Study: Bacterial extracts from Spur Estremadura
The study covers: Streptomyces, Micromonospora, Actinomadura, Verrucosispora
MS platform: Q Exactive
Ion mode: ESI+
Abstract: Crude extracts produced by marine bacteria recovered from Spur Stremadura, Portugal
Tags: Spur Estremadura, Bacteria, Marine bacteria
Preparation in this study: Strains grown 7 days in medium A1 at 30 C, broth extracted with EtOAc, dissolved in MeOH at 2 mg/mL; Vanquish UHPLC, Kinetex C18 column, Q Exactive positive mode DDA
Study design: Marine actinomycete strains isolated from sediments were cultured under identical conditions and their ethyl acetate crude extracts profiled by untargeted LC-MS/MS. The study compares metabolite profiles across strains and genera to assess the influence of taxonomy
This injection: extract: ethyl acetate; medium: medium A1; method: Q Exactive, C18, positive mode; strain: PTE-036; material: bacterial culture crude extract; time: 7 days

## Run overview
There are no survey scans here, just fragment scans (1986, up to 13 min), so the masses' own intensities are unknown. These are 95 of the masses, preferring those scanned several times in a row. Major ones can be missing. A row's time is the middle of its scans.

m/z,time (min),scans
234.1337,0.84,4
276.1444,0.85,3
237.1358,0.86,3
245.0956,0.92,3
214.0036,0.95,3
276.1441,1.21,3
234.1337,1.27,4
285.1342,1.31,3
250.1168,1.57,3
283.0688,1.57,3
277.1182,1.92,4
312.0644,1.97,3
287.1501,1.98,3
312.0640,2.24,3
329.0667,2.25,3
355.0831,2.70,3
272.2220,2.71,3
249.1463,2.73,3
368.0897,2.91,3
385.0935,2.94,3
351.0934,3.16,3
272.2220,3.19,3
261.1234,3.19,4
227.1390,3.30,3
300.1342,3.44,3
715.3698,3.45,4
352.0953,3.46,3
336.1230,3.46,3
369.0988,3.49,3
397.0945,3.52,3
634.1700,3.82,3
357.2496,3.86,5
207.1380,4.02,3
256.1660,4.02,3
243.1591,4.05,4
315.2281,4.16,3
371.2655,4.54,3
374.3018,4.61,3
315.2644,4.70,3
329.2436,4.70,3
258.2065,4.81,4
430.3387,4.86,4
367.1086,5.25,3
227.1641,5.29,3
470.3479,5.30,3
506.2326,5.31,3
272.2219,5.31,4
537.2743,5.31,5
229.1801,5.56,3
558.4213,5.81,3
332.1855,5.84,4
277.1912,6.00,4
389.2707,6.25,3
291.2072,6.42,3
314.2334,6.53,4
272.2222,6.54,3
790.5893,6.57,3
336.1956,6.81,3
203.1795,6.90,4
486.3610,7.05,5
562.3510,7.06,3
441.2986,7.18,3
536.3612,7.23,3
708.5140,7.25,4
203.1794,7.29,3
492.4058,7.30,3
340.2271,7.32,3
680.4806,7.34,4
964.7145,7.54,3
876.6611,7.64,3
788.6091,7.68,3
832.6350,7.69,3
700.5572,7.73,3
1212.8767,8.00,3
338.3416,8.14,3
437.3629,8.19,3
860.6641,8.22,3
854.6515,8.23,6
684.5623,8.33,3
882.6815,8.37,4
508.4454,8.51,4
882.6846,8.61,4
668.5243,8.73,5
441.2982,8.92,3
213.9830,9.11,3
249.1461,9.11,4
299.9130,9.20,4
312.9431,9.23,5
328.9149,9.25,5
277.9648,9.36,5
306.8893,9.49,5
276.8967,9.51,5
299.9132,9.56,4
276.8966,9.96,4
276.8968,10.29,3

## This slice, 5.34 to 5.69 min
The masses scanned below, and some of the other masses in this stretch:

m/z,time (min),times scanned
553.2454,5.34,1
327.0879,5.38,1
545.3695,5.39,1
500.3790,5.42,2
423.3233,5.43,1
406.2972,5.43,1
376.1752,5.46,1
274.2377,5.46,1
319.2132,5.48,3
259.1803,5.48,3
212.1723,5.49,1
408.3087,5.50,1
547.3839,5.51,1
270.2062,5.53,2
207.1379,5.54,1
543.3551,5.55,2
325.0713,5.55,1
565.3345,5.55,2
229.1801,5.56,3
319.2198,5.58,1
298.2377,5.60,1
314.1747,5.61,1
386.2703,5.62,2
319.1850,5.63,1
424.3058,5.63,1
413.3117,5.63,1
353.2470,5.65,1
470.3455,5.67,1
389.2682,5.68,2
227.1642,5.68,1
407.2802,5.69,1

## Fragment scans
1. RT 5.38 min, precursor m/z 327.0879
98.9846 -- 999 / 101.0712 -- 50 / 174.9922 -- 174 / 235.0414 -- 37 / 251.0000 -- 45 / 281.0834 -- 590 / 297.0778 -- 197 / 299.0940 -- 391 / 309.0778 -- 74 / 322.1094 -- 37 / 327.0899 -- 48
Mass differences fit CO to 299.0940, CH2O to 297.0778, CH2O2 to 281.0834. By mass alone: 101.0712 C4H9N2O+. No confident formula. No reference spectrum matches.

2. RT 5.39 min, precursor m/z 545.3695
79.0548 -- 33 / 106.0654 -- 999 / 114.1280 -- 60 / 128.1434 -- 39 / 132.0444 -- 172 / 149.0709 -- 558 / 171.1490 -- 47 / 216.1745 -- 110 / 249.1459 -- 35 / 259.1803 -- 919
By mass alone: 114.1280 C7H16N+, 106.0654 C7H8N+. Tentative formulas, best first: C30H49N4O5+ 0.30. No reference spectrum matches.

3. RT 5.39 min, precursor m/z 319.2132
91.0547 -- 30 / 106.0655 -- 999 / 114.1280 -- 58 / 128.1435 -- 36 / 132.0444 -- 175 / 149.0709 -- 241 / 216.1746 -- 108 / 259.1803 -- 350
Tentative formulas, best first: C17H27N4O2+ 0.66. If right, neutral C17H26N4O2, [M+H]+. Under C17H27N4O2+: fragment formulas: 259.1803 C16H23N2O+, 216.1746 C15H22N+, 149.0709 C8H9N2O+, 132.0444 C8H6NO+, 114.1280 C7H16N+, 106.0655 C7H8N+. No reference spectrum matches.

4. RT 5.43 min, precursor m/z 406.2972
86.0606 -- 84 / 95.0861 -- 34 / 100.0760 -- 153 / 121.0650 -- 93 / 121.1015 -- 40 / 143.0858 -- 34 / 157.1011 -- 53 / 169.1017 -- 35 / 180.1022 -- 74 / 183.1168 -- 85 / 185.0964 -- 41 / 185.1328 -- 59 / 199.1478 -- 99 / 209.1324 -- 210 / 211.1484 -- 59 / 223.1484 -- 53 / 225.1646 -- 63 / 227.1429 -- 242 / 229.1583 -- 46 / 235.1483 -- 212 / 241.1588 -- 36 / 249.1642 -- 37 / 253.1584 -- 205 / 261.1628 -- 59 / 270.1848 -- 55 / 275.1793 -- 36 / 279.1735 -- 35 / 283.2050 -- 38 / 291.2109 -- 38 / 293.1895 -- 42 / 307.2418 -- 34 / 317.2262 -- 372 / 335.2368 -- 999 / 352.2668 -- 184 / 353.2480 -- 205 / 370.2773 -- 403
Ion C24H40NO4+, likely [M+H]+ of C24H39NO4; structure open. (p = 0.84). Likely class: Steroids and steroid derivatives.
Fragment ions:
86.0606: C4H8NO+
100.0760: C5H10NO+
121.0650: C8H9O+
121.1015: C9H13+
157.1011: C12H13+
180.1022: C10H14NO2+
183.1168: C14H15+
185.0964: C13H13O+
185.1328: C14H17+
199.1478: C15H19+
209.1324: C16H17+
211.1484: C16H19+
223.1484: C17H19+
229.1583: C16H21O+ loss of C8H19NO3
293.1895: C21H25O+
317.2262: C24H29+
335.2368: C24H31O+
353.2480: C24H33O2+ loss of 2 H2O + NH3
Possible structures for C24H39NO4 [M+H]+ (probability):
CC(CCC(N)=O)C1CCC2C3C(=O)CC4CC(O)CCC4(C)C3CC(O)C12C (in silico) (15%)
none of these (85%)

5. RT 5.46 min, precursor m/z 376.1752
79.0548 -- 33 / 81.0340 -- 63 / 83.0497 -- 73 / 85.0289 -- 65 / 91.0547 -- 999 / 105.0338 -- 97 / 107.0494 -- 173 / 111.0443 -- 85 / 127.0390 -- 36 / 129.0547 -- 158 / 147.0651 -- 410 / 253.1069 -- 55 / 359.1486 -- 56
Ion C20H26NO6+, likely [M+NH4]+ of C20H22O6; structure open. (p = 0.81).
Fragment ions:
81.0340: C5H5O+
83.0497: C5H7O+
85.0289: C4H5O2+
91.0547: C7H7+
105.0338: C7H5O+
107.0494: C7H7O+
111.0443: C6H7O2+
129.0547: C6H9O3+
147.0651: C6H11O4+
253.1069: C13H17O5+ loss of C7H9NO
359.1486: C20H23O6+ loss of NH3
Possible structures for C20H22O6 [M+NH4]+ (probability):
OCC(O)C1OC(c2ccccc2)OC2COC(c3ccccc3)OC21 (13%)
OC1COC(c2ccccc2)OC1C(O)C1COC(c2ccccc2)O1 (8%)
OCC1OC(c2ccccc2)OC2C(CO)OC(c3ccccc3)OC12 (8%)
OC(C1COC(c2ccccc2)O1)C(O)C1COC(c2ccccc2)O1 (7%)
OC1COC(c2ccccc2)OC(C2COC(c3ccccc3)O2)C1O (5%)
none of these (59%)

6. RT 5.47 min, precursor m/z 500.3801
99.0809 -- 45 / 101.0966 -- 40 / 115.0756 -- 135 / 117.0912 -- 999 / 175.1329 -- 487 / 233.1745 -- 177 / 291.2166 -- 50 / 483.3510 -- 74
Likely PPG (8), CC(O)COC(C)COC(C)COC(C)COC(C)COC(C)COC(C)COC(C)CO (C24H50O9, [M+NH4]+). (p = 0.77). Likely class: Organooxygen compounds.
Fragment ions:
99.0809: C6H11O+
115.0756: C6H11O2+
117.0912: C6H13O2+
175.1329: C9H19O3+
233.1745: C12H25O4+
Possible structures for C24H50O9 [M+NH4]+ (probability):
PPG (8), CC(O)COC(C)COC(C)COC(C)COC(C)COC(C)COC(C)COC(C)CO (77%)
OCCCOCCCOCCCOCCCOCCCOCCCOCCCOCCCO (5%)
CC(O)COC(C)COC(C)COC(C)COCC(C)OCC(C)OCC(C)OCC(C)O (4%)
none of these (14%)

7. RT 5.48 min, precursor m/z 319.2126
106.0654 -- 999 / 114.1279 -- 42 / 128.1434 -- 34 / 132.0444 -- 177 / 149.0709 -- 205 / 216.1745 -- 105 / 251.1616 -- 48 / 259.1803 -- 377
Tentative formulas, best first: C17H27N4O2+ 0.79. If right, neutral C17H26N4O2, [M+H]+. Under C17H27N4O2+: fragments: 259.1803 C16H23N2O+, 216.1745 C15H22N+, 149.0709 C8H9N2O+, 132.0444 C8H6NO+, 114.1279 C7H16N+, 106.0654 C7H8N+. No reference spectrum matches.

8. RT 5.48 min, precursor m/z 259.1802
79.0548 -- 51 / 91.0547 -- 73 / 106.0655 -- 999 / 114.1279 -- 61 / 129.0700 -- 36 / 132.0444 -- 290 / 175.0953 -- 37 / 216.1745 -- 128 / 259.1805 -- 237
Ion formula C16H23N2O+; adduct and structure open. (p = 0.97).
Fragment ions:
79.0548: C6H7+ loss of C10H16N2O
91.0547: C7H7+ loss of C9H16N2O
106.0655: C7H8N+ loss of C9H15NO
114.1279: C7H16N+ loss of C9H7NO
132.0444: C8H6NO+ loss of C8H17N
216.1745: C15H22N+ loss of HNCO
259.1805: C16H23N2O+ precursor

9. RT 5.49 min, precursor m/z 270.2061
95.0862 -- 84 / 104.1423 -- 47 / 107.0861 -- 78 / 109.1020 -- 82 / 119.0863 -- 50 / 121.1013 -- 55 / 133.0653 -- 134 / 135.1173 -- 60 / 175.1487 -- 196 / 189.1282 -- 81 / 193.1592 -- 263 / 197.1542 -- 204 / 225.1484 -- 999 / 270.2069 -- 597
Ion formula C15H28NO3+; adduct and structure open. (p = 0.99).
Fragment ions:
95.0862: C7H11+ loss of C8H17NO3
107.0861: C8H11+ loss of C7H17NO3
109.1020: C8H13+ loss of C7H15NO3
119.0863: C9H11+
121.1013: C9H13+ loss of C6H15NO3
133.0653: C9H9O+
135.1173: C10H15+ loss of C5H13NO3
175.1487: C13H19+
189.1282: C13H17O+
193.1592: C13H21O+ loss of C2H7NO2
197.1542: C12H21O2+ loss of C3H7NO
225.1484: C13H21O3+ loss of C2H7N
270.2069: C15H28NO3+ precursor

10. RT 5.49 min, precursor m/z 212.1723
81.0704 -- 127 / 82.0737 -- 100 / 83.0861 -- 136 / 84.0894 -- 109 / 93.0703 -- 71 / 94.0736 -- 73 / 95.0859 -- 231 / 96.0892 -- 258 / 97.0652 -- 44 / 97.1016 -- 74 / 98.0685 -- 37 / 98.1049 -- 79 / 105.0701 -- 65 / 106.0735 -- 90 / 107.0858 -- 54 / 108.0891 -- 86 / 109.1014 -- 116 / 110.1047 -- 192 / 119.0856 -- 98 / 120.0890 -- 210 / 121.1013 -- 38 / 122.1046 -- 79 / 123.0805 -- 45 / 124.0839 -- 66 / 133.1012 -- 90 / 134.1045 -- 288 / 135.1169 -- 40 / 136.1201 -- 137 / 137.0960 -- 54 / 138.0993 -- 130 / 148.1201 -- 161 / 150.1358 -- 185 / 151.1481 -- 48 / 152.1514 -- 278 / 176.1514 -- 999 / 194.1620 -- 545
Ion formula C13H23O2+; adduct and structure open. What was isolated is the M+1 isotope of that ion.

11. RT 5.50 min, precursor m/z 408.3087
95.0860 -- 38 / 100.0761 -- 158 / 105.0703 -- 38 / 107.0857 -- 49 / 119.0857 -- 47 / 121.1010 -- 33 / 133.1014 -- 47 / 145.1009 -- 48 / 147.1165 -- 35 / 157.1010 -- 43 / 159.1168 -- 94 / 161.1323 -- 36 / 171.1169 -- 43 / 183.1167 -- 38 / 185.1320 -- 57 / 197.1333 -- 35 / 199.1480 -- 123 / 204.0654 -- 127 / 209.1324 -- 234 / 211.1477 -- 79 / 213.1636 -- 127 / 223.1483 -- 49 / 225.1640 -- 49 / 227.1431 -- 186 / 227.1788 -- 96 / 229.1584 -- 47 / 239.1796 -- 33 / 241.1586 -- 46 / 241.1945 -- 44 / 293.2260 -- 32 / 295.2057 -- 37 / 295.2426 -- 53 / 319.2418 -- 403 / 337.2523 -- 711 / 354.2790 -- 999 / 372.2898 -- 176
Ion C24H42NO4+, likely [M+H]+ of C24H41NO4; structure open. (p = 0.92). Likely class: Steroids and steroid derivatives.
Fragment ions:
100.0761: C5H10NO+
107.0857: C8H11+
119.0857: C9H11+
133.1014: C10H13+
145.1009: C11H13+
157.1010: C12H13+
159.1168: C12H15+
171.1169: C13H15+
185.1320: C14H17+
199.1480: C15H19+
209.1324: C16H17+
211.1477: C16H19+
213.1636: C16H21+
223.1483: C17H19+
295.2426: C22H31+
319.2418: C24H31+
337.2523: C24H33O+
354.2790: C24H36NO+ loss of 3 H2O
372.2898: C24H38NO2+ loss of 2 H2O
Possible structures for C24H41NO4 [M+H]+ (probability):
CC(CCC(N)=O)C1CCC2C3C(O)CC4CC(O)CCC4(C)C3CC(O)C12C (45%)
CC(CCC(=O)O)C1CCC2C3C(O)CC4CC(N)CCC4(C)C3CC(O)C12C (5%)
none of these (50%)

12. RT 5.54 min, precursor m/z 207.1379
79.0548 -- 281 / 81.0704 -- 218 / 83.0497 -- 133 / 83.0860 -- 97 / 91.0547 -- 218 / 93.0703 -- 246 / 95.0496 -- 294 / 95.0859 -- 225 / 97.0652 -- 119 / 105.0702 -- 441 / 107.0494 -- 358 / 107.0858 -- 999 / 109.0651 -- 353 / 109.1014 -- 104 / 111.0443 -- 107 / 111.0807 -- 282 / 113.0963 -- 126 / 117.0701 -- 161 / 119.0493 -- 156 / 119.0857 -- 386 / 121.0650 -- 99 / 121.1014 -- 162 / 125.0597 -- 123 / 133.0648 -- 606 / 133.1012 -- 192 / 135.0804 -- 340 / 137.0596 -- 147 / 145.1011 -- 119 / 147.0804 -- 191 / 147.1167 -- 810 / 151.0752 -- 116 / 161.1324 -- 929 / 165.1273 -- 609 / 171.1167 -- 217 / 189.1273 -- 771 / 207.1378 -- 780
Ion formula C13H19O2+; adduct and structure open. (p = 1.00).
Fragment ions:
79.0548: C6H7+ loss of C7H12O2
81.0704: C6H9+ loss of C7H10O2
83.0497: C5H7O+ loss of C8H12O
83.0860: C6H11+ loss of C7H8O2
91.0547: C7H7+ loss of C6H12O2
93.0703: C7H9+ loss of C6H10O2
95.0496: C6H7O+ loss of C7H12O
95.0859: C7H11+ loss of C6H8O2
97.0652: C6H9O+ loss of C7H10O
105.0702: C8H9+ loss of C5H10O2
107.0494: C7H7O+ loss of C6H12O
107.0858: C8H11+ loss of C5H8O2
109.0651: C7H9O+ loss of C6H10O
109.1014: C8H13+ loss of C5H6O2
111.0443: C6H7O2+ loss of C7H12
111.0807: C7H11O+ loss of C6H8O
113.0963: C7H13O+ loss of C6H6O
117.0701: C9H9+ loss of C4H10O2
119.0493: C8H7O+ loss of C5H12O
119.0857: C9H11+ loss of C4H8O2
121.0650: C8H9O+ loss of C5H10O
121.1014: C9H13+ loss of C4H6O2
125.0597: C7H9O2+ loss of C6H10
133.0648: C9H9O+ loss of C4H10O
133.1012: C10H13+ loss of C3H6O2
135.0804: C9H11O+ loss of C4H8O
137.0596: C8H9O2+ loss of C5H10
145.1011: C11H13+ loss of C2H6O2
147.0804: C10H11O+ loss of C3H8O
147.1167: C11H15+ loss of C2H4O2
151.0752: C9H11O2+ loss of C4H8
161.1324: C12H17+ loss of CH2O2
165.1273: C11H17O+ loss of C2H2O
171.1167: C13H15+ loss of 2 H2O
189.1273: C13H17O+ loss of H2O
207.1378: C13H19O2+ precursor

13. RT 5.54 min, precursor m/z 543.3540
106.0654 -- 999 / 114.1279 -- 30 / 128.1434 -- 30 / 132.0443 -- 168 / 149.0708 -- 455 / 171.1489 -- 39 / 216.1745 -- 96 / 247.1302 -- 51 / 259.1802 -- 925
By mass alone: 106.0654 C7H8N+. Tentative formulas, best first: C30H47N4O5+ 0.22. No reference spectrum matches.

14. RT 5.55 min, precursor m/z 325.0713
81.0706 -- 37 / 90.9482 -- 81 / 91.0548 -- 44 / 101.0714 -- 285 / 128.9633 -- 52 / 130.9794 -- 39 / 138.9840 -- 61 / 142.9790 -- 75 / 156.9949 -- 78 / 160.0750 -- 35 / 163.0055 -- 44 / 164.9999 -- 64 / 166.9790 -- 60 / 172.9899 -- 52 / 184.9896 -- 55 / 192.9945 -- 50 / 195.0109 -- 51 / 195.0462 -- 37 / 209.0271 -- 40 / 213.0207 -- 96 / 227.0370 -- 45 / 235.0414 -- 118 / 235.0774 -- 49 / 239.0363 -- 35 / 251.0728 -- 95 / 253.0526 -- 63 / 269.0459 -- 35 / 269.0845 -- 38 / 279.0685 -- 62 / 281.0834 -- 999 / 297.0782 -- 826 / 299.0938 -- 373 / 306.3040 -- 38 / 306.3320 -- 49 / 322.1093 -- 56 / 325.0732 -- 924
Reads as iron adduct ion (FeC14H21O5+). (p = 0.85)

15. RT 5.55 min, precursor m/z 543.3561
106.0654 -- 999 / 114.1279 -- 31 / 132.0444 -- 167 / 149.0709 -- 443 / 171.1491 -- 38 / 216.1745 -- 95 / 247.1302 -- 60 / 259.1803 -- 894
By mass alone: 106.0654 C7H8N+. Tentative formulas, best first: C33H48N2NaO3+ 0.11. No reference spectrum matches.

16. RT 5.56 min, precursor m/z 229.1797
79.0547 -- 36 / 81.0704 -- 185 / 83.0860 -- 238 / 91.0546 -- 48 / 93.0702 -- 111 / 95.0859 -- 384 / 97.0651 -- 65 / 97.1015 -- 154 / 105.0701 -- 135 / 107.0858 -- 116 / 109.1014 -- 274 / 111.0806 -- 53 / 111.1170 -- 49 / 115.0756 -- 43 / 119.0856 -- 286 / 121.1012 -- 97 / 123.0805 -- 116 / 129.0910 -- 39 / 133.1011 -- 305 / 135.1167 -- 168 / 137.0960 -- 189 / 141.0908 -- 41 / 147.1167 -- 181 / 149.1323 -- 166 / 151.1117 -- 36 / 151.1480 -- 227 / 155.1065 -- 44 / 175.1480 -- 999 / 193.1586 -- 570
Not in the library, but it fragments like 3-hydroxylauric acid (CCCCCCCCCC(O)CC(=O)O) offset by +12.0000 = +C. Likely C13H24O3, observed as [M+H]+. The scaffold is a hypothesis.
Fragment ions:
79.0547: C6H7+
81.0704: C6H9+ loss of C7H16O3
83.0860: C6H11+ loss of C7H14O3
91.0546: C7H7+
93.0702: C7H9+
95.0859: C7H11+ loss of C6H14O3
97.0651: C6H9O+ loss of C7H16O2
97.1015: C7H13+ loss of C6H12O3
105.0701: C8H9+
107.0858: C8H11+
109.1014: C8H13+ loss of C5H12O3
111.0806: C7H11O+ loss of C6H14O2
111.1170: C8H15+ loss of C5H10O3
115.0756: C6H11O2+ loss of C7H14O
119.0856: C9H11+
121.1012: C9H13+
123.0805: C8H11O+
129.0910: C7H13O2+ loss of C6H12O
133.1011: C10H13+
135.1167: C10H15+
141.0908: C8H13O2+ loss of C5H12O
147.1167: C11H15+
149.1323: C11H17+
151.1117: C10H15O+
151.1480: C11H19+ loss of C2H6O3
155.1065: C9H15O2+ loss of C4H10O
175.1480: C13H19+ loss of 3 H2O
193.1586: C13H21O+ loss of 2 H2O

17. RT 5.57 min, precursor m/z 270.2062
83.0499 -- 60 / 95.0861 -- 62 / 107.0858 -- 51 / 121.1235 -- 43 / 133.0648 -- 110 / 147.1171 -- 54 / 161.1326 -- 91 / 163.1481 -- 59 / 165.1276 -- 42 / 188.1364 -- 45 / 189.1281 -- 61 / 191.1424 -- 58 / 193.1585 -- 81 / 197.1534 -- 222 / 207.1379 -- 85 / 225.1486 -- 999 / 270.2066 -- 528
Ion formula C15H28NO3+; adduct and structure open. (p = 0.99).
Fragment ions:
83.0499: C5H7O+ loss of C10H21NO2
95.0861: C7H11+ loss of C8H17NO3
107.0858: C8H11+ loss of C7H17NO3
133.0648: C9H9O+
147.1171: C11H15+
161.1326: C12H17+
163.1481: C12H19+ loss of C3H9NO3
165.1276: C11H17O+ loss of C4H11NO2
189.1281: C13H17O+
191.1424: C13H19O+
193.1585: C13H21O+ loss of C2H7NO2
197.1534: C12H21O2+ loss of C3H7NO
207.1379: C13H19O2+
225.1486: C13H21O3+ loss of C2H7N
270.2066: C15H28NO3+ precursor

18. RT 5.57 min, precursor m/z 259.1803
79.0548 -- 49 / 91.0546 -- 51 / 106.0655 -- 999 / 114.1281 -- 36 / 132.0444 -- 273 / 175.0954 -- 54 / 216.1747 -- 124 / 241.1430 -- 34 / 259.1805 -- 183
Ion formula C16H23N2O+; adduct and structure open. (p = 0.97).
Fragment ions:
79.0548: C6H7+ loss of C10H16N2O
91.0546: C7H7+ loss of C9H16N2O
106.0655: C7H8N+ loss of C9H15NO
132.0444: C8H6NO+ loss of C8H17N
216.1747: C15H22N+ loss of HNCO
259.1805: C16H23N2O+ precursor

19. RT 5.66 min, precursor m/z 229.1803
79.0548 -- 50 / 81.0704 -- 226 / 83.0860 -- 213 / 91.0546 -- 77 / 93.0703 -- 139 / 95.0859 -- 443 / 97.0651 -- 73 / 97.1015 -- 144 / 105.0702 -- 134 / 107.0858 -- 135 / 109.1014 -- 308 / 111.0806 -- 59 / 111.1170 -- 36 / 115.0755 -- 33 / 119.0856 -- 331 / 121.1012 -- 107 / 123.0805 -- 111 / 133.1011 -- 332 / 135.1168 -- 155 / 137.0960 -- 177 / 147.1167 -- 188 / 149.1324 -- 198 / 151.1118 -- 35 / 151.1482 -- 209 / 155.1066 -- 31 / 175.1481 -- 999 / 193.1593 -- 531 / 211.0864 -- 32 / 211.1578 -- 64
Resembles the [M+H]+ spectrum of 3-hydroxylauric acid (CCCCCCCCCC(O)CC(=O)O, m/z 217.1798); the precursor differs by +C. Likely C13H24O3, observed as [M+H]+. The formula is firmer than the structure.
Fragment ions:
79.0548: C6H7+
81.0704: C6H9+ loss of C7H16O3
83.0860: C6H11+ loss of C7H14O3
91.0546: C7H7+
93.0703: C7H9+
95.0859: C7H11+ loss of C6H14O3
97.0651: C6H9O+ loss of C7H16O2
97.1015: C7H13+ loss of C6H12O3
105.0702: C8H9+
107.0858: C8H11+
109.1014: C8H13+ loss of C5H12O3
111.0806: C7H11O+ loss of C6H14O2
111.1170: C8H15+ loss of C5H10O3
115.0755: C6H11O2+ loss of C7H14O
119.0856: C9H11+
121.1012: C9H13+
123.0805: C8H11O+
133.1011: C10H13+
135.1168: C10H15+
147.1167: C11H15+
149.1324: C11H17+
151.1118: C10H15O+
151.1482: C11H19+ loss of C2H6O3
155.1066: C9H15O2+ loss of C4H10O
175.1481: C13H19+ loss of 3 H2O
193.1593: C13H21O+ loss of 2 H2O

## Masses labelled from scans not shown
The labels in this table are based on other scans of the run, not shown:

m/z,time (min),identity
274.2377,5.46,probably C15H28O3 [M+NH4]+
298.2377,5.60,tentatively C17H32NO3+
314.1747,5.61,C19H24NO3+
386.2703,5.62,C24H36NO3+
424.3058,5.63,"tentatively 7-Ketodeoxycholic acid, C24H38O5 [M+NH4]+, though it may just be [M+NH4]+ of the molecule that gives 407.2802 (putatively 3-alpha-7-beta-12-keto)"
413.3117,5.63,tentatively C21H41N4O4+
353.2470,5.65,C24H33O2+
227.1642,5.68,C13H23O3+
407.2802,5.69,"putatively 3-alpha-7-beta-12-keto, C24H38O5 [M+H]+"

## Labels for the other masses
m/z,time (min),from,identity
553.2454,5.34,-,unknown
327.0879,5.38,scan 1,unknown
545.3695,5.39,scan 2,unknown
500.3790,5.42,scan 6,"likely PPG (8), C24H50O9 [M+NH4]+, usually a lab contaminant"
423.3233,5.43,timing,probably [M+NH4]+ of the molecule that gives 406.2972 (C24H39NO4)
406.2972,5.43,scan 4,probably C24H39NO4 [M+H]+
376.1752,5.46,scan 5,probably C20H22O6 [M+NH4]+
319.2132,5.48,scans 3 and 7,unknown
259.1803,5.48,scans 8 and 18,C16H23N2O+
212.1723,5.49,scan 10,perhaps an isotope peak of C13H23O2+
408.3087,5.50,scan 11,probably C24H41NO4 [M+H]+
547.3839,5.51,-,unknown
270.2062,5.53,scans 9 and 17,C15H28NO3+
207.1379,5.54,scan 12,C13H19O2+
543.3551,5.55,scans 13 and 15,unknown
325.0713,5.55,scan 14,probably an iron adduct ion
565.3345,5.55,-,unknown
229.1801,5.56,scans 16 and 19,probably C13H24O3 [M+H]+
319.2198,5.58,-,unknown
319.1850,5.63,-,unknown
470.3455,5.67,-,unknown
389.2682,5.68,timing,probably [M+H-H2O]+ of the molecule that gives 407.2802 (putatively 3-alpha-7-beta-12-keto)

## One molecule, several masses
- At 5.43 min, 2 masses probably come from one molecule, C24H39NO4: 406.2972 [M+H]+ and 423.3233 [M+NH4]+.
- At 5.69 min, 2 masses probably come from one molecule, putatively 3-alpha-7-beta-12-keto (C24H38O5): 407.2802 [M+H]+ and 389.2682 [M+H-H2O]+.